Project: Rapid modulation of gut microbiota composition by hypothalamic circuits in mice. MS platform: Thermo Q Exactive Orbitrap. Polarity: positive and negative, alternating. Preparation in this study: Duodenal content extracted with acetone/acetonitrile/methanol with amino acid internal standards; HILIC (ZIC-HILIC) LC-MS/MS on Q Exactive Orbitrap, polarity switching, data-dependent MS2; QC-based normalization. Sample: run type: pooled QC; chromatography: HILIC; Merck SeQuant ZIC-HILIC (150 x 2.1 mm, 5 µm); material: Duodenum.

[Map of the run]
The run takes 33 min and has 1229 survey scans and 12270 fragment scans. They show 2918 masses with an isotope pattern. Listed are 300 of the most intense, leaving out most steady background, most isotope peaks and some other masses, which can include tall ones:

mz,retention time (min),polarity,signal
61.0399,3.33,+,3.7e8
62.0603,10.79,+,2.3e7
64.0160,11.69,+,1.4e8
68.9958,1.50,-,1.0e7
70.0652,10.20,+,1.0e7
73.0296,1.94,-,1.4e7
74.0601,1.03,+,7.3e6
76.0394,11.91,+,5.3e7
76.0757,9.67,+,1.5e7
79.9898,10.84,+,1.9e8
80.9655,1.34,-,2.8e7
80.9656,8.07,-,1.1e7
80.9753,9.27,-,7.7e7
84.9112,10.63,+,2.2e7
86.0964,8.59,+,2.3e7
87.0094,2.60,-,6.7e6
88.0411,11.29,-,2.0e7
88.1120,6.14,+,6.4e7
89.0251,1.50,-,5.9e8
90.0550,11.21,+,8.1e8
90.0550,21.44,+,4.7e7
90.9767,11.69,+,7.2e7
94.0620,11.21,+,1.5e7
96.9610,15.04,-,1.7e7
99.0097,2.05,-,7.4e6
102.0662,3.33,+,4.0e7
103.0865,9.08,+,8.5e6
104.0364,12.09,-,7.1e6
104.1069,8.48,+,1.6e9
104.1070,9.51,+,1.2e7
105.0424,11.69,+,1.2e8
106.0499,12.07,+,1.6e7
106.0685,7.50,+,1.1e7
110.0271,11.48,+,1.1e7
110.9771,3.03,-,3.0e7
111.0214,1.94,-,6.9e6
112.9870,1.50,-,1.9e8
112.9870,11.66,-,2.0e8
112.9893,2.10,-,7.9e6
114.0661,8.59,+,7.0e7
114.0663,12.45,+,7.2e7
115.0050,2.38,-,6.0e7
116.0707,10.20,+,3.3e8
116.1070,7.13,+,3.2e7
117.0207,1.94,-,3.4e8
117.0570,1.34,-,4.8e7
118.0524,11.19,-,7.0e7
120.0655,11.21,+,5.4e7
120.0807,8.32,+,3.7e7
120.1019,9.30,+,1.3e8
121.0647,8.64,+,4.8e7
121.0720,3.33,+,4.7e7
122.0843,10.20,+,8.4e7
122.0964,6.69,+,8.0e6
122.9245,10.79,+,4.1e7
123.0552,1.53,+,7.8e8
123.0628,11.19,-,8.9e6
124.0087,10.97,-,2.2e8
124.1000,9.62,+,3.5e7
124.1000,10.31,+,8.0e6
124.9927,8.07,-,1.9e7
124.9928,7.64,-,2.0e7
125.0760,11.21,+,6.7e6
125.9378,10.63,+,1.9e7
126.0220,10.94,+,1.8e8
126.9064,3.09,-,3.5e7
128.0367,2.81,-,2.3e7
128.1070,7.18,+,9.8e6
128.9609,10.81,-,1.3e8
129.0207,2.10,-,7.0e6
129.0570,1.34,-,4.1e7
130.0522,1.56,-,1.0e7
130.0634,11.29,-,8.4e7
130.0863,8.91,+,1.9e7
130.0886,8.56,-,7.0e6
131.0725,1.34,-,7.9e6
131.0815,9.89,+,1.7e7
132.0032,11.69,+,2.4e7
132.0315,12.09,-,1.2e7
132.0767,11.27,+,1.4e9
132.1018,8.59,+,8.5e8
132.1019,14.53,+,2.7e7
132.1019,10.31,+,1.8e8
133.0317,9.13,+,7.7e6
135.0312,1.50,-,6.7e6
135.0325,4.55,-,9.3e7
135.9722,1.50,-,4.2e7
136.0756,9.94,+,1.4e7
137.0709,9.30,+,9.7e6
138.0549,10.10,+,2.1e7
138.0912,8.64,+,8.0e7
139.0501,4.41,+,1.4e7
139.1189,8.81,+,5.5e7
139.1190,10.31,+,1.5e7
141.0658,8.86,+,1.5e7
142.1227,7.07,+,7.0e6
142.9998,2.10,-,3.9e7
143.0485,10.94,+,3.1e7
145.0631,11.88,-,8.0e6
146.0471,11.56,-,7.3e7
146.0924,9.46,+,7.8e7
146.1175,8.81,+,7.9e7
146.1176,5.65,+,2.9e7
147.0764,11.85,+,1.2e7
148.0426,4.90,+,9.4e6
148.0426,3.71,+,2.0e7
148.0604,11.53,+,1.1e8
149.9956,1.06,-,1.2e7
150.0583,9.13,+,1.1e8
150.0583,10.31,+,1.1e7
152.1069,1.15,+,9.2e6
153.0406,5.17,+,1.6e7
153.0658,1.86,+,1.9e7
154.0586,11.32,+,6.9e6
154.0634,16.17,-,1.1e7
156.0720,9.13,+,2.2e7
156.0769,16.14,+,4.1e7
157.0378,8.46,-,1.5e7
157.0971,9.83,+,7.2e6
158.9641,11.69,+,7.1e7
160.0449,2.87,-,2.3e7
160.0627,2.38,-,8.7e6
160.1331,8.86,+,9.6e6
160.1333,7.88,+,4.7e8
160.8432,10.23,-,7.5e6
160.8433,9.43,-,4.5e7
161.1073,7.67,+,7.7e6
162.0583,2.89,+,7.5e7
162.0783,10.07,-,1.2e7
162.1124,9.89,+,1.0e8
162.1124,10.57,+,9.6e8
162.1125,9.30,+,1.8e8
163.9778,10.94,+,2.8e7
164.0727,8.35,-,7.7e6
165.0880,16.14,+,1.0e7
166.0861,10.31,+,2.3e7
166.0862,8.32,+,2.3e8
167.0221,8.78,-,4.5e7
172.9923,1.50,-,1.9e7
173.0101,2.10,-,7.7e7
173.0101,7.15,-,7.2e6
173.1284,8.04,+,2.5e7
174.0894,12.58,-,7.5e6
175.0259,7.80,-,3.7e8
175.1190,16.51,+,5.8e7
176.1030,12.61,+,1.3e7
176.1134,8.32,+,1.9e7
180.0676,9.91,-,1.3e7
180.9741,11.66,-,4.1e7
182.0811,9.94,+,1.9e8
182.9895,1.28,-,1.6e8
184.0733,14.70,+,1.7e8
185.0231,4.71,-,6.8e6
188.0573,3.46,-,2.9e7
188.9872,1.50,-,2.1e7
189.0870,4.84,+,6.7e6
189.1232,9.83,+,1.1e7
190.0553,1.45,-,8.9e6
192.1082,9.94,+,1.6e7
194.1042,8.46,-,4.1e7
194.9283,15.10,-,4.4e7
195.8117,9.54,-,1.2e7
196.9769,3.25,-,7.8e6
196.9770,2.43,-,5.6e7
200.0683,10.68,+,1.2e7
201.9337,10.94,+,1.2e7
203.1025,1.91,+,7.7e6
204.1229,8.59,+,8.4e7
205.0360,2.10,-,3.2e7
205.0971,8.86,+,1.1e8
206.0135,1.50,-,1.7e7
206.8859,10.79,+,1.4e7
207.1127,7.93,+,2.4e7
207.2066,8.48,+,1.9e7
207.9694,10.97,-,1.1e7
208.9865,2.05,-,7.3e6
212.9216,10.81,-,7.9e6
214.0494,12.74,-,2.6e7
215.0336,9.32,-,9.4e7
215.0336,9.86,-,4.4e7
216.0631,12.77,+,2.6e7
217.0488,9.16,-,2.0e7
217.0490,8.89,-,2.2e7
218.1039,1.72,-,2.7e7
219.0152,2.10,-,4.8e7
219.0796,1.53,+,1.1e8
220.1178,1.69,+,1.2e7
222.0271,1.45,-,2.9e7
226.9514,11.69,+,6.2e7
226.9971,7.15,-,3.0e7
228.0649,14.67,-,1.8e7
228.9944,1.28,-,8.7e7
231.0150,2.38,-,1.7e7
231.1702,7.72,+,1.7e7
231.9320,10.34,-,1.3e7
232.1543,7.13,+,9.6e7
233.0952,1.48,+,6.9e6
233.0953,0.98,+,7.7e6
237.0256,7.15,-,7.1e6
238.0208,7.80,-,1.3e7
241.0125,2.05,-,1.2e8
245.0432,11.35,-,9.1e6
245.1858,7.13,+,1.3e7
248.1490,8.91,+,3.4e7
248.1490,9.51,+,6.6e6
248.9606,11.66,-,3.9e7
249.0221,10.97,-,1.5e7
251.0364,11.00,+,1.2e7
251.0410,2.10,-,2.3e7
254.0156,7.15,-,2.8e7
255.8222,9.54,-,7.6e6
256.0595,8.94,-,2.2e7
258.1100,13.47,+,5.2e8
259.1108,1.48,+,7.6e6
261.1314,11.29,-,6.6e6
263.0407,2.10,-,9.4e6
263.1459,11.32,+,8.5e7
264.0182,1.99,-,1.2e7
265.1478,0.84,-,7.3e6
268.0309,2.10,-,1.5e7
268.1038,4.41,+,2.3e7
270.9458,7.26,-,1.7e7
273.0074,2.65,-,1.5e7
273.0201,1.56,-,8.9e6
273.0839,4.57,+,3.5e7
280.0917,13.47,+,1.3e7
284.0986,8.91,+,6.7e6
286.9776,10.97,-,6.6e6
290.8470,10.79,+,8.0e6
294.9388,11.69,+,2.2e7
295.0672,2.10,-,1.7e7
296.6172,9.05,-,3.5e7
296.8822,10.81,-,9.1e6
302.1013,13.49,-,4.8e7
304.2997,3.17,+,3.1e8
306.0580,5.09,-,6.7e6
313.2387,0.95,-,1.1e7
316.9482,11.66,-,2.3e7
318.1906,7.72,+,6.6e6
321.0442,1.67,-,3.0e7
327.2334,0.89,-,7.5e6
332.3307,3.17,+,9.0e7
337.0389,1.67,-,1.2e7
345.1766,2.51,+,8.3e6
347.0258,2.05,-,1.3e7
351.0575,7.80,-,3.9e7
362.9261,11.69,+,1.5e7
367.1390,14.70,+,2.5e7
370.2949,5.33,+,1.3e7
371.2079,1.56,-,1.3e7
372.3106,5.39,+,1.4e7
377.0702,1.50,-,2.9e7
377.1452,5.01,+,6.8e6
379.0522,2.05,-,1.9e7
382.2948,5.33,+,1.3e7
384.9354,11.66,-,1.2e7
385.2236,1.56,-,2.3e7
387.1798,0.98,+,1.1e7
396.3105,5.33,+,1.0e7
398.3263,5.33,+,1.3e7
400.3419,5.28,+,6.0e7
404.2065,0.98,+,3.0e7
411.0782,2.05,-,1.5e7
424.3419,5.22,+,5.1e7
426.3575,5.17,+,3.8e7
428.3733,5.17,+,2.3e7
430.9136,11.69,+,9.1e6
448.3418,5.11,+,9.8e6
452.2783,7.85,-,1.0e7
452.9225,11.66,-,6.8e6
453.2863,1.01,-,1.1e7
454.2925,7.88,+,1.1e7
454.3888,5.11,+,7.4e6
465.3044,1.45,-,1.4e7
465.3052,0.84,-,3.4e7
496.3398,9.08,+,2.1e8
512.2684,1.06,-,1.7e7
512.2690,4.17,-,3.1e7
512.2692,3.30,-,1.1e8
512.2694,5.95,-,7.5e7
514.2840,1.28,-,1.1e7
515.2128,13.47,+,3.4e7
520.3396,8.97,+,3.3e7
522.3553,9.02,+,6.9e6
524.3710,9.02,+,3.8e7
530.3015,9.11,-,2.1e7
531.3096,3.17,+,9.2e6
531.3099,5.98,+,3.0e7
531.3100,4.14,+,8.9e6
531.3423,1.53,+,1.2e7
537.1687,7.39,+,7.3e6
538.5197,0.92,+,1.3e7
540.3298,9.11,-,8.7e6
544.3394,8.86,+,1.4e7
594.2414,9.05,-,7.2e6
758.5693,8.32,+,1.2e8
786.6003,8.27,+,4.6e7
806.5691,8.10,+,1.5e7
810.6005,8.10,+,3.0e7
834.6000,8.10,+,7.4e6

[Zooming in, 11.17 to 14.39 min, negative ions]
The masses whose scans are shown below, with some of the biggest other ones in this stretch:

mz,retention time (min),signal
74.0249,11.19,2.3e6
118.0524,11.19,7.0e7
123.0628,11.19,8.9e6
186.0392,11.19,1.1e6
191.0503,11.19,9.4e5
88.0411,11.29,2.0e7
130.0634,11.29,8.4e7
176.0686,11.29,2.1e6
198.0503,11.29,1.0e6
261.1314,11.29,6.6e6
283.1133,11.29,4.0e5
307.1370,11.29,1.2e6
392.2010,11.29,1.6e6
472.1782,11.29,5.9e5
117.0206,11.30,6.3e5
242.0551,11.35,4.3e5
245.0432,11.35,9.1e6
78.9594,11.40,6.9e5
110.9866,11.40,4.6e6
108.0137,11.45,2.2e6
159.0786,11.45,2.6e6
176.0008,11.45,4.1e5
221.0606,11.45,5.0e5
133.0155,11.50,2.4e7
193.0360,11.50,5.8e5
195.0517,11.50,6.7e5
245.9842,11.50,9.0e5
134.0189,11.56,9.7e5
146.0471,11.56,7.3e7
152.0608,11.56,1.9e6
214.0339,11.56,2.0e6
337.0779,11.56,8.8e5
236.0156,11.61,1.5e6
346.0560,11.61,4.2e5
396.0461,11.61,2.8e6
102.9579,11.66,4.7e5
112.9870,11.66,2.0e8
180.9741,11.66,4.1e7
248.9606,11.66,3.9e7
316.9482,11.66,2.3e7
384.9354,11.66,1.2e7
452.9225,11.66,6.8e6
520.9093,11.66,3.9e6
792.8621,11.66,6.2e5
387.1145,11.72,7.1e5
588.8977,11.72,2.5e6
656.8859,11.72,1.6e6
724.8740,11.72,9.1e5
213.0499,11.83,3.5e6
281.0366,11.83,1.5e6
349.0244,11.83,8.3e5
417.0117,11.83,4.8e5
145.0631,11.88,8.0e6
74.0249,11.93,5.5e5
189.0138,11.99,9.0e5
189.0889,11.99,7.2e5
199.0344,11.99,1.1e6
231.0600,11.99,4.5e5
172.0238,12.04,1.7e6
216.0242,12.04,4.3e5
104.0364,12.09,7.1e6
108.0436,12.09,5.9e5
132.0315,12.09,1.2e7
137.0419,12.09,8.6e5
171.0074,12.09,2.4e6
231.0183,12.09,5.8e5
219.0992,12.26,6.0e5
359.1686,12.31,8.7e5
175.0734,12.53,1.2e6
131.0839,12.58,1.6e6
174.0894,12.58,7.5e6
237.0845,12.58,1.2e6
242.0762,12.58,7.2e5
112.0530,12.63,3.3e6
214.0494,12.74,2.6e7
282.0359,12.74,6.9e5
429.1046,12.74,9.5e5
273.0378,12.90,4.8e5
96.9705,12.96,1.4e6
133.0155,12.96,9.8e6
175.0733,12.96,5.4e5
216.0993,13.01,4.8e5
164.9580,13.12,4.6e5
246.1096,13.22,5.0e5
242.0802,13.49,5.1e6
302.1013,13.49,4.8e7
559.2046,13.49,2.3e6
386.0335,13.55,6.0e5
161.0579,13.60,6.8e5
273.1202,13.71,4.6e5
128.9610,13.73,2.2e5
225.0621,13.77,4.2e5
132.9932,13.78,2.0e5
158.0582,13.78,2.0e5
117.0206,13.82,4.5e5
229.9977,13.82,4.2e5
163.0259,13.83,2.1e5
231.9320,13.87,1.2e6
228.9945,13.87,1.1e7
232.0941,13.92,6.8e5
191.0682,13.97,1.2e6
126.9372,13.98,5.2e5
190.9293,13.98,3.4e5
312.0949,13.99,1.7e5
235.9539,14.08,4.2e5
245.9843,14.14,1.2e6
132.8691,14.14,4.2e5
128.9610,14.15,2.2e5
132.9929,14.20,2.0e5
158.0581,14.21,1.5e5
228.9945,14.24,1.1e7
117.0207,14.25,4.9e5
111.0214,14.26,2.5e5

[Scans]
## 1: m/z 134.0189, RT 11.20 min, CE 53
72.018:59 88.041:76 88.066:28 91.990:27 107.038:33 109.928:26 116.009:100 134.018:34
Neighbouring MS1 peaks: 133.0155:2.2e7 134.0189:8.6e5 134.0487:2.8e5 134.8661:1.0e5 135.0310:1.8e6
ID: Tentative composition C5HN4O-. The selected precursor is its M+1 isotope peak.

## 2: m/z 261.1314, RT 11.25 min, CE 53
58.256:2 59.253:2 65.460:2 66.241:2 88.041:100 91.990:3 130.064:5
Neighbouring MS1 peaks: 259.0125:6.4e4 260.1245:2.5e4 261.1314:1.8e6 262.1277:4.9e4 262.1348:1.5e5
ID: Tentative composition C8H17N6O4-.
Annotated peaks: m/z 88.041 C3H6NO2-

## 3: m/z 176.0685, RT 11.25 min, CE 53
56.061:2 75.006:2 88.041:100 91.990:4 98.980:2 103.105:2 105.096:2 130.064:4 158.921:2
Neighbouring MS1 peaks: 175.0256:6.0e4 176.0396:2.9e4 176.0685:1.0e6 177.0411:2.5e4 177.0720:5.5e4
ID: Tentative composition C5H10N3O4-.
Annotated peaks: m/z 88.041 C3H6NO2- (C2H4N2O2 lost)

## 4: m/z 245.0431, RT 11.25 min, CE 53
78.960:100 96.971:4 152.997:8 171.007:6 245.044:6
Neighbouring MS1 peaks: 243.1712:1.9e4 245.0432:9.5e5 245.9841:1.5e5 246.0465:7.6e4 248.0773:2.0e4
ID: Tentatively glycero-3-phospho-(1'-glycerol), O=P(O)(OCC(O)CO)OCC(O)CO (C6H15O8P, [M-H]-).
Ranked candidates for C6H15O8P [M-H]-: glycero-3-phospho-(1'-glycerol), O=P(O)(OCC(O)CO)OCC(O)CO, p=0.57 | bis(1,3-dihydroxypropan-2-yl) hydrogen phosphate, O=P(O)(OC(CO)CO)OC(CO)CO, p=0.08 | not listed, p=0.35
Annotated peaks: m/z 245.044 C6H14O8P- (precursor) | m/z 171.007 C3H8O6P- (C3H6O2 lost) | m/z 152.997 C3H6O5P- (C3H8O3 lost) | m/z 78.960 O3P-

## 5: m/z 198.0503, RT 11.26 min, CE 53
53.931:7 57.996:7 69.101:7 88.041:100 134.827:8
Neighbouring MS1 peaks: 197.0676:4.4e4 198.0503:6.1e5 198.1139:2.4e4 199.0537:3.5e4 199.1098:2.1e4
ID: Comes out with scan 3, and the two masses fit one molecule, C4H9N3O2, as [M+HCOO]- there and [M-H+HCOONa]- here. That would make the ion C5H9N3NaO4-.
Annotated peaks: m/z 88.041 C3H6NO2-

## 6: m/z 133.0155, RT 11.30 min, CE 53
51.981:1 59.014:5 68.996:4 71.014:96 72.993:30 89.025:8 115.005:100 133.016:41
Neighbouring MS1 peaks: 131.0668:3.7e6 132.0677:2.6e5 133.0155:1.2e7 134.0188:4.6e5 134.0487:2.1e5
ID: Tentative composition C5HN4O-. This scan alone may not settle the call.

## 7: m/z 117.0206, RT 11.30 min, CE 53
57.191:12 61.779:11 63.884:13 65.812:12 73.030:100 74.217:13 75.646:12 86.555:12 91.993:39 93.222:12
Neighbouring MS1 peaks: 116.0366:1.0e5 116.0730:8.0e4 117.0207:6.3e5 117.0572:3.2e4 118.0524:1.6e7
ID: Composition C5HN4-; not identified further. This ion alone may not settle the call. Much of the strong signal is not assigned to this ion.

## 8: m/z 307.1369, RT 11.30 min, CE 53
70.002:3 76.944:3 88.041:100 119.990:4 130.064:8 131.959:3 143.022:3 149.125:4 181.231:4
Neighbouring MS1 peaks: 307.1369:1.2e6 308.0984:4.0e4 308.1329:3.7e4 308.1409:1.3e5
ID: Comes out with scan 2, and the two masses fit one molecule, C8H18N6O4, as [M-H]- there and [M+HCOO]- here. The ion is then C9H19N6O6-.
Annotated peaks: m/z 88.041 C3H6NO2-

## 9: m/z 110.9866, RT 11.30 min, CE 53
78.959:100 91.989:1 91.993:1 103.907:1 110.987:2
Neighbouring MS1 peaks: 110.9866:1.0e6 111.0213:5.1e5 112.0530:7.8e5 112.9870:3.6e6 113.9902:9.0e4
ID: Likely inorganic or metal-containing ion.

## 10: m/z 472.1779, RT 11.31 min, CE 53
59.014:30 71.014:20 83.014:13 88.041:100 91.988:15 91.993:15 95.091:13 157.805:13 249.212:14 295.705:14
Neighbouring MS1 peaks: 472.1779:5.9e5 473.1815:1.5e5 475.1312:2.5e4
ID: Low-mass fragments fit 83.014 C4H3O2-, 71.014 C3H3O2-, 59.014 C2H3O2-.

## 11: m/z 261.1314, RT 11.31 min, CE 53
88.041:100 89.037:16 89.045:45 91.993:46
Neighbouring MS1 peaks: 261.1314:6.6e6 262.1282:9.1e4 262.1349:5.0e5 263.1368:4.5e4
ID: Tentative composition C8H17N6O4-. This scan alone may not settle the call. Much of the strong signal is not assigned to this ion.

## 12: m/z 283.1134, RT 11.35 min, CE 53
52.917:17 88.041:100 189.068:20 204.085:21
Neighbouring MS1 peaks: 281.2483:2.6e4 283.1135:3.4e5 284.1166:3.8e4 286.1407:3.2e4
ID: Elutes with scan 2, and the two masses fit one molecule, C8H18N6O4, as [M-H]- there and [M+Na-2H]- here. So this ion is probably C8H16N6NaO4-.
Annotated peaks: m/z 88.041 C3H6NO2-

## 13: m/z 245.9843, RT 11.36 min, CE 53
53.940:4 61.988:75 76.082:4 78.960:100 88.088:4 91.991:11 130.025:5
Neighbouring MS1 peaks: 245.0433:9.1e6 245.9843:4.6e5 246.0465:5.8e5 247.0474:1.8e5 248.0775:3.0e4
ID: Formula candidates: C4H9NO7PS- 0.84. The spectrum may be mixed.

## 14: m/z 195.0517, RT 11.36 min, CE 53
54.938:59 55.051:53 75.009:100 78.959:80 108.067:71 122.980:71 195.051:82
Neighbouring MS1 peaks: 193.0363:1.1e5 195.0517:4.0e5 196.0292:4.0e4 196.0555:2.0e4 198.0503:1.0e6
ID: Tentative composition C6H11O7-. This scan alone may not settle the call. Much of the strong signal is not assigned to this ion.

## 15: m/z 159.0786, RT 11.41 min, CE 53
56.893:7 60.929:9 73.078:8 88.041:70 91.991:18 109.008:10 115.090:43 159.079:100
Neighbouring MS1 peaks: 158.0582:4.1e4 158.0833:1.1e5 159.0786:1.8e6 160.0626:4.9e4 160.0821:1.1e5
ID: Losses from the precursor: CO2 to 115.090, C3H2O3 to 73.078.

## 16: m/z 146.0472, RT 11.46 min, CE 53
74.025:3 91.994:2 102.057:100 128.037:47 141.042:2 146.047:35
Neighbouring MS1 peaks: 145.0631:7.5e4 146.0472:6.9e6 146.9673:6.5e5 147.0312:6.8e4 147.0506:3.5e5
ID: Losses from the precursor: H2O to 128.037, CO2 to 102.057.

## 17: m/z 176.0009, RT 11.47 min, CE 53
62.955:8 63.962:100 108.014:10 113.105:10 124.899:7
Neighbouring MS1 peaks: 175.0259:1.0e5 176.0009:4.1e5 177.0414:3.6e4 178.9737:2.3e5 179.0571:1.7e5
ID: Likely inorganic or metal-containing ion.

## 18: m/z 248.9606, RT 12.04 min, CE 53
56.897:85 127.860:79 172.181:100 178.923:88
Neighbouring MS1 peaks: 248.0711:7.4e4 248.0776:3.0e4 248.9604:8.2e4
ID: Likely inorganic or metal-containing ion.

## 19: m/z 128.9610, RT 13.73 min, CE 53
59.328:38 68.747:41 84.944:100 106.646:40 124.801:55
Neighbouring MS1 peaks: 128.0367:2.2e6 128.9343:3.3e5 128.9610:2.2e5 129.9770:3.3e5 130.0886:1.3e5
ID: Likely inorganic or metal-containing ion. This scan alone may not settle the call. The spectrum may be mixed.

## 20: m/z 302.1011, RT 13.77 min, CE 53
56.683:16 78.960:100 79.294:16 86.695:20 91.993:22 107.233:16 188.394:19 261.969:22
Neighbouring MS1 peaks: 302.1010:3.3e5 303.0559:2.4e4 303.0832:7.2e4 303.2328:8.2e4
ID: Composition C9H21NO8P-; not identified further. Much of the strong signal is not assigned to this ion.

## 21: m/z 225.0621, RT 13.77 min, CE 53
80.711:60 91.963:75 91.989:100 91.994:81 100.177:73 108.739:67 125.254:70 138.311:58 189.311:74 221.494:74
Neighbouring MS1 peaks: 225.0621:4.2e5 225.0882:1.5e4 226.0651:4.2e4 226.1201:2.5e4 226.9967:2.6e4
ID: Tentative composition C7H13O8-. This scan alone may not settle the call. Much of the strong signal is not assigned to this ion.

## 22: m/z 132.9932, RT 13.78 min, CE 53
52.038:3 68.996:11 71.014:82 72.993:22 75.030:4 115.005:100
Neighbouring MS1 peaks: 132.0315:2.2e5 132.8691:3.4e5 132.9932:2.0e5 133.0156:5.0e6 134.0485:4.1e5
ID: Low-mass fragments fit 71.014 C3H3O2-. The spectrum may be mixed.

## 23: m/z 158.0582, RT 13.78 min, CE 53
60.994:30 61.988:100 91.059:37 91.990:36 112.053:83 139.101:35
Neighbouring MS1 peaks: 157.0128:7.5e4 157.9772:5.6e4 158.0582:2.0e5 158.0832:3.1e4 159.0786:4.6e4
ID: Tentative composition C3H13NO4P-.

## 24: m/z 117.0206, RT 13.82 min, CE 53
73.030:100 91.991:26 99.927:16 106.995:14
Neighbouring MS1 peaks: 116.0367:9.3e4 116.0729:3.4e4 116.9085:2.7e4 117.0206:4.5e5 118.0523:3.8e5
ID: Tentative composition C5HN4-. This ion alone may not settle the call.

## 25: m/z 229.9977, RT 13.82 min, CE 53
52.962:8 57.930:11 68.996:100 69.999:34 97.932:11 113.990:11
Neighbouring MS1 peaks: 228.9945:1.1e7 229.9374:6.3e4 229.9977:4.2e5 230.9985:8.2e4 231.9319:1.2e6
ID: Tentative composition C4H3F6O4-. The selected precursor is its M+1 isotope peak.

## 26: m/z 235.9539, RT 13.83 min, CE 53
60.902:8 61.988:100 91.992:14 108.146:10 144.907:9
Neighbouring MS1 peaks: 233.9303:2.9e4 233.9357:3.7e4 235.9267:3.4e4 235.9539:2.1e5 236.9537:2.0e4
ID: Formula candidates: C5H3ClN3O4S- 0.09.

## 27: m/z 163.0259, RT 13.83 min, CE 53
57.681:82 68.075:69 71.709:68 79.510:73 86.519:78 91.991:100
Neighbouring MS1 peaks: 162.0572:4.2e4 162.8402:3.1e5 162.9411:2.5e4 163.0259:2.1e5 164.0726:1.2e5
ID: Tentative composition C6H3N4O2-. This scan alone may not settle the call. Much of the strong signal is not assigned to this ion. The spectrum may be mixed.

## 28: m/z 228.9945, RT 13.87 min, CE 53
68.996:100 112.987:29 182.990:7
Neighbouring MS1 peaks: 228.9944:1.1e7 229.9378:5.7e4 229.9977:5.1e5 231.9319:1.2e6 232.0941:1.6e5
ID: Tentative composition C4H3F6O4-.
Annotated peaks: m/z 182.990 C3HF6O2- (CH2O2 lost) | m/z 68.996 CF3-

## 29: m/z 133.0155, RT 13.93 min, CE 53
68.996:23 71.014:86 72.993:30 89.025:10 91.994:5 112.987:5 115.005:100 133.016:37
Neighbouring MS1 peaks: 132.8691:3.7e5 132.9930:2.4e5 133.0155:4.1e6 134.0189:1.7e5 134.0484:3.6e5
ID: Tentative composition C5HN4O-. This scan alone may not settle the call.

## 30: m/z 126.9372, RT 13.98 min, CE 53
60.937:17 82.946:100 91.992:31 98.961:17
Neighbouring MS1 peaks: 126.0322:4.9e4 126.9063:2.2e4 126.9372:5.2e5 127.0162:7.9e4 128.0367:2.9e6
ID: Likely inorganic or metal-containing ion. This scan alone may not settle the call.

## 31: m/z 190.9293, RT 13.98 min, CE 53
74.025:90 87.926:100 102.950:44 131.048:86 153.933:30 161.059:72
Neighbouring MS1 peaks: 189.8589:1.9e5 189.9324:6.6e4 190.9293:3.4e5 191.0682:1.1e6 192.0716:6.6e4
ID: Likely inorganic or metal-containing ion. This scan alone may not settle the call. The spectrum may be mixed.

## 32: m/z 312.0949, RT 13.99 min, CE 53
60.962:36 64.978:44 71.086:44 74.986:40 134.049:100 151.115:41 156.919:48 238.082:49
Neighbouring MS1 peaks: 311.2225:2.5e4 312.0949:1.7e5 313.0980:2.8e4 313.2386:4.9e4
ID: Tentatively Adenosine, Nc1ncnc2c1ncn2C1OC(CO)C(O)C1O or a related isomer (C10H13N5O4, [M+HCOO]-). Much of the strong signal is not assigned to this ion.

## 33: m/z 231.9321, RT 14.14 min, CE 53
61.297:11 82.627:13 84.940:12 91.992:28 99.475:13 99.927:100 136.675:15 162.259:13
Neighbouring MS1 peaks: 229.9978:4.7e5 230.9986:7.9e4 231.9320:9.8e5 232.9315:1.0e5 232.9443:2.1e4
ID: Likely inorganic or metal-containing ion. This scan alone may not settle the call.

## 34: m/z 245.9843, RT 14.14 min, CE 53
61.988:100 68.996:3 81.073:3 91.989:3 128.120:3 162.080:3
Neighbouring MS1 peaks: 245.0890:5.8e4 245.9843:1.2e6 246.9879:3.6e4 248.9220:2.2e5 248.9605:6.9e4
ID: Formula candidates: C4H9NO7PS- 0.13.

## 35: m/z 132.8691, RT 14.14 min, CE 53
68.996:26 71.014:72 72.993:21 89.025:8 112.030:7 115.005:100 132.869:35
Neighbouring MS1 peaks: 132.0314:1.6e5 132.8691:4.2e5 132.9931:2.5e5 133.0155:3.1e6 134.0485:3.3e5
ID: No annotation. The spectrum may be mixed.

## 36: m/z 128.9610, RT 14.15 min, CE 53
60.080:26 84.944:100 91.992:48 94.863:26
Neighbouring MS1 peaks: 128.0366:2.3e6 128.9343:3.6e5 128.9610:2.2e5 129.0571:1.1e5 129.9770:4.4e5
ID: Likely inorganic or metal-containing ion. This scan alone may not settle the call. The spectrum may be mixed.

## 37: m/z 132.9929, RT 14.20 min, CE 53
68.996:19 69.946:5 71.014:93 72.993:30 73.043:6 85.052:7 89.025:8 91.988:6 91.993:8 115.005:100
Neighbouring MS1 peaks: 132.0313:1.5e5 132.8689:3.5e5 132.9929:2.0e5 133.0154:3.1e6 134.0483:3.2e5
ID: Low-mass fragments fit 71.014 C3H3O2-. The spectrum may be mixed.

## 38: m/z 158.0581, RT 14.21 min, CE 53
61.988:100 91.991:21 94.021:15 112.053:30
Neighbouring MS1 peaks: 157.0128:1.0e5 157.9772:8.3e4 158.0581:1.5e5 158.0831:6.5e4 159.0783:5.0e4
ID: Tentative composition C3H13NO4P-. The spectrum may be mixed.

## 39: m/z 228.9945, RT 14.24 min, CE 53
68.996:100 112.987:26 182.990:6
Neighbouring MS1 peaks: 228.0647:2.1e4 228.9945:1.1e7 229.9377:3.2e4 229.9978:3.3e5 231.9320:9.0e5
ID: Tentative composition C4H3F6O4-.
Annotated peaks: m/z 182.990 C3HF6O2- (CH2O2 lost) | m/z 68.996 CF3-

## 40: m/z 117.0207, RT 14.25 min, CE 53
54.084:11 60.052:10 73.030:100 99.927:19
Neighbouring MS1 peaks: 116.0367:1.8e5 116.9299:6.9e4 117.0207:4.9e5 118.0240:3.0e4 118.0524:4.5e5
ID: Tentative composition C5HN4-. This ion alone may not settle the call.

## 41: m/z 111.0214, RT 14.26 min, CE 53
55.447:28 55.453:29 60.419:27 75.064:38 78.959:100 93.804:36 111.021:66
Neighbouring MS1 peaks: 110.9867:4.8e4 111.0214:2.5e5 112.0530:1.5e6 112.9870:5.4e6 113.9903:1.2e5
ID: Likely inorganic or metal-containing ion. This scan alone may not settle the call.

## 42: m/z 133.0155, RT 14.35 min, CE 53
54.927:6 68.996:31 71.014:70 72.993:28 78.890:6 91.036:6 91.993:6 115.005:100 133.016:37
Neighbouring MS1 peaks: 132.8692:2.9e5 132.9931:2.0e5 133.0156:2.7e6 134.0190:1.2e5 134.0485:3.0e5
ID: Tentative composition C5HN4O-. This scan alone may not settle the call.

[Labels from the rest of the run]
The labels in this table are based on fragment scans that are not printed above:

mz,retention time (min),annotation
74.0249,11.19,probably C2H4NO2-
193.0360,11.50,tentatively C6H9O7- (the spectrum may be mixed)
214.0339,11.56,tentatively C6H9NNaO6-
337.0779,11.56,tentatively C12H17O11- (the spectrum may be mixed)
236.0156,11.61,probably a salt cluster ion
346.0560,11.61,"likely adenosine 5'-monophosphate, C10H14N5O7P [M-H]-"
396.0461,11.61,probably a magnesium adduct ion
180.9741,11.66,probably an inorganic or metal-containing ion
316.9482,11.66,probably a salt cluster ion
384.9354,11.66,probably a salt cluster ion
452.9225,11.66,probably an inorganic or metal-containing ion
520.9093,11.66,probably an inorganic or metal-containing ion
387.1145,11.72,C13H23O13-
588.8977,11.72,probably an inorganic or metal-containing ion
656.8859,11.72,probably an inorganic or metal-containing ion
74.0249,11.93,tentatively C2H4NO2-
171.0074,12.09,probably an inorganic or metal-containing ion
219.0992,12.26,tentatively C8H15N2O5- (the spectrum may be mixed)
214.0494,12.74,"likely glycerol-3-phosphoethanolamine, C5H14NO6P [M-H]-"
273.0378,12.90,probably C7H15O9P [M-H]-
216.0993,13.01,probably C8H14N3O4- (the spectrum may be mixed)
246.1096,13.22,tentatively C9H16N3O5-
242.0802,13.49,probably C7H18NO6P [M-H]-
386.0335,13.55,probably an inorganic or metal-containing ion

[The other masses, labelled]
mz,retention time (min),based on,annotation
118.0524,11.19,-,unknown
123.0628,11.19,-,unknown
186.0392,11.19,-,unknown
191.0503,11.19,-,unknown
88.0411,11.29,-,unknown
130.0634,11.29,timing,probably [M-H]- of the molecule that gives 176.0686 (tentatively C4H9N3O2)
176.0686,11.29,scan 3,"tentatively C5H10N3O4-, which with 130.0634 and 198.0503 fits [M+HCOO]- of C4H9N3O2"
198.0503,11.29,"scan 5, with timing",probably [M-H+HCOONa]- of the molecule that gives 176.0686 (tentatively C4H9N3O2)
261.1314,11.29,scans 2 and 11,"tentatively C8H17N6O4-, which with 307.1370 and 283.1133 fits [M-H]- of C8H18N6O4"
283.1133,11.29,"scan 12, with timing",probably [M+Na-2H]- of the molecule that gives 261.1314 (tentatively C8H18N6O4)
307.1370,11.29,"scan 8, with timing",probably [M+HCOO]- of the molecule that gives 261.1314 (tentatively C8H18N6O4)
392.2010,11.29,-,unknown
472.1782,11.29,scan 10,unknown
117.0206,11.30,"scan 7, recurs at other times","probably C5HN4- (the spectrum may be mixed) (perhaps background, or a peak's tail)"
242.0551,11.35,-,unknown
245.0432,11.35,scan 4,"tentatively glycero-3-phospho-(1'-glycerol), C6H15O8P [M-H]-"
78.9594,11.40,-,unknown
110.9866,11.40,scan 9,probably an inorganic or metal-containing ion
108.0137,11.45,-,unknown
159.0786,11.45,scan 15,unknown
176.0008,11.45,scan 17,probably an inorganic or metal-containing ion
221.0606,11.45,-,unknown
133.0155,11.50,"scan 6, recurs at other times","tentatively C5HN4O- (perhaps background, or a peak's tail)"
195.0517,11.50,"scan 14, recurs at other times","tentatively C6H11O7- (the spectrum may be mixed) (perhaps background, or a peak's tail)"
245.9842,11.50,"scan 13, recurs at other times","unknown (perhaps background, or a peak's tail)"
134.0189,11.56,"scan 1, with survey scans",probably an isotope peak of 133.0155
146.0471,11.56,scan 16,unknown
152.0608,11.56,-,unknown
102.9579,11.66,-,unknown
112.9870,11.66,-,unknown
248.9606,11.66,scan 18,probably an inorganic or metal-containing ion
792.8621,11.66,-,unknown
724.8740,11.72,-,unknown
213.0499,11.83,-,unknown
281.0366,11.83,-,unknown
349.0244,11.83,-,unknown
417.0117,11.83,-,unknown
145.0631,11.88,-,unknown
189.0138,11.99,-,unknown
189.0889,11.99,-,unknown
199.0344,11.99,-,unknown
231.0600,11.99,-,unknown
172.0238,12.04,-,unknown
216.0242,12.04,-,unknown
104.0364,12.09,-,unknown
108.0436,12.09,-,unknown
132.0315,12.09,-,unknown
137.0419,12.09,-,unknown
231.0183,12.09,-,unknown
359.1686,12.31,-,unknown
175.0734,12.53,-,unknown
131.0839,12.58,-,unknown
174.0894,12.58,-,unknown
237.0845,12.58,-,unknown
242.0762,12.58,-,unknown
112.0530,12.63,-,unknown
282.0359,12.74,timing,probably [M-H+HCOONa]- of the molecule that gives 214.0494 (likely glycerol-3-phosphoethanolamine)
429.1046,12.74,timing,probably [2M-H]- of the molecule that gives 214.0494 (likely glycerol-3-phosphoethanolamine)
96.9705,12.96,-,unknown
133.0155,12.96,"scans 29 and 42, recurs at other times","tentatively C5HN4O- (perhaps background, or a peak's tail)"
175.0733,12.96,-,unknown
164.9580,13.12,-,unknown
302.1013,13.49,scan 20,probably C9H21NO8P- (the spectrum may be mixed)
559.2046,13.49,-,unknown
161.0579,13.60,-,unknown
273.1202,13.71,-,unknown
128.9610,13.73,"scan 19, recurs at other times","probably an inorganic or metal-containing ion (perhaps background, or a peak's tail)"
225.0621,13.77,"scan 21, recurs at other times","tentatively C7H13O8- (the spectrum may be mixed) (perhaps background, or a peak's tail)"
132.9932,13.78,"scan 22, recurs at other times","unknown (perhaps background, or a peak's tail)"
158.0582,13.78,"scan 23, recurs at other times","tentatively C3H13NO4P- (perhaps background, or a peak's tail)"
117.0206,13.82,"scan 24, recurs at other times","tentatively C5HN4- (perhaps background, or a peak's tail)"
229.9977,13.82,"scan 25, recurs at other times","perhaps an isotope peak of C4H3F6O4- (perhaps background, or a peak's tail)"
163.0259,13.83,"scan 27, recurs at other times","tentatively C6H3N4O2- (the spectrum may be mixed) (perhaps background, or a peak's tail)"
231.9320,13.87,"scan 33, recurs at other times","probably an inorganic or metal-containing ion (perhaps background, or a peak's tail)"
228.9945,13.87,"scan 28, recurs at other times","tentatively C4H3F6O4- (perhaps background, or a peak's tail)"
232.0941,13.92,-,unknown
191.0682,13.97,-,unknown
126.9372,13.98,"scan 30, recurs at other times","probably an inorganic or metal-containing ion (perhaps background, or a peak's tail)"
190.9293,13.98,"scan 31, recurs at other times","probably an inorganic or metal-containing ion (perhaps background, or a peak's tail)"
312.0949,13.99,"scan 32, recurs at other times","tentatively Adenosine or an isomer, C10H13N5O4 [M+HCOO]- (the spectrum may be mixed) (perhaps background, or a peak's tail)"
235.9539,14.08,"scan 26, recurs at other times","unknown (perhaps background, or a peak's tail)"
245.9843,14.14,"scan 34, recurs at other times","unknown (perhaps background, or a peak's tail)"
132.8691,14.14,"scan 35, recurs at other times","unknown (perhaps background, or a peak's tail)"
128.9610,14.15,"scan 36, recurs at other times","probably an inorganic or metal-containing ion (perhaps background, or a peak's tail)"
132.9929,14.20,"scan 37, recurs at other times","unknown (perhaps background, or a peak's tail)"
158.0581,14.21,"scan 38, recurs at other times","tentatively C3H13NO4P- (the spectrum may be mixed) (perhaps background, or a peak's tail)"
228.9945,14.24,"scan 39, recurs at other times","tentatively C4H3F6O4- (perhaps background, or a peak's tail)"
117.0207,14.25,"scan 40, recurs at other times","tentatively C5HN4- (perhaps background, or a peak's tail)"
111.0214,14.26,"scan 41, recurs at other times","probably an inorganic or metal-containing ion (perhaps background, or a peak's tail)"

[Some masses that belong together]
- At 11.29 min, 3 masses probably come from one molecule, C8H18N6O4: 261.1314 [M-H]-, 307.1370 [M+HCOO]- and 283.1133 [M+Na-2H]-.
- At 11.29 min, 3 masses probably come from one molecule, C4H9N3O2: 176.0686 [M+HCOO]-, 130.0634 [M-H]- and 198.0503 [M-H+HCOONa]-.
- At 12.74 min, 3 masses probably come from one molecule, likely glycerol-3-phosphoethanolamine (C5H14NO6P): 214.0494 [M-H]-, 282.0359 [M-H+HCOONa]- and 429.1046 [2M-H]-.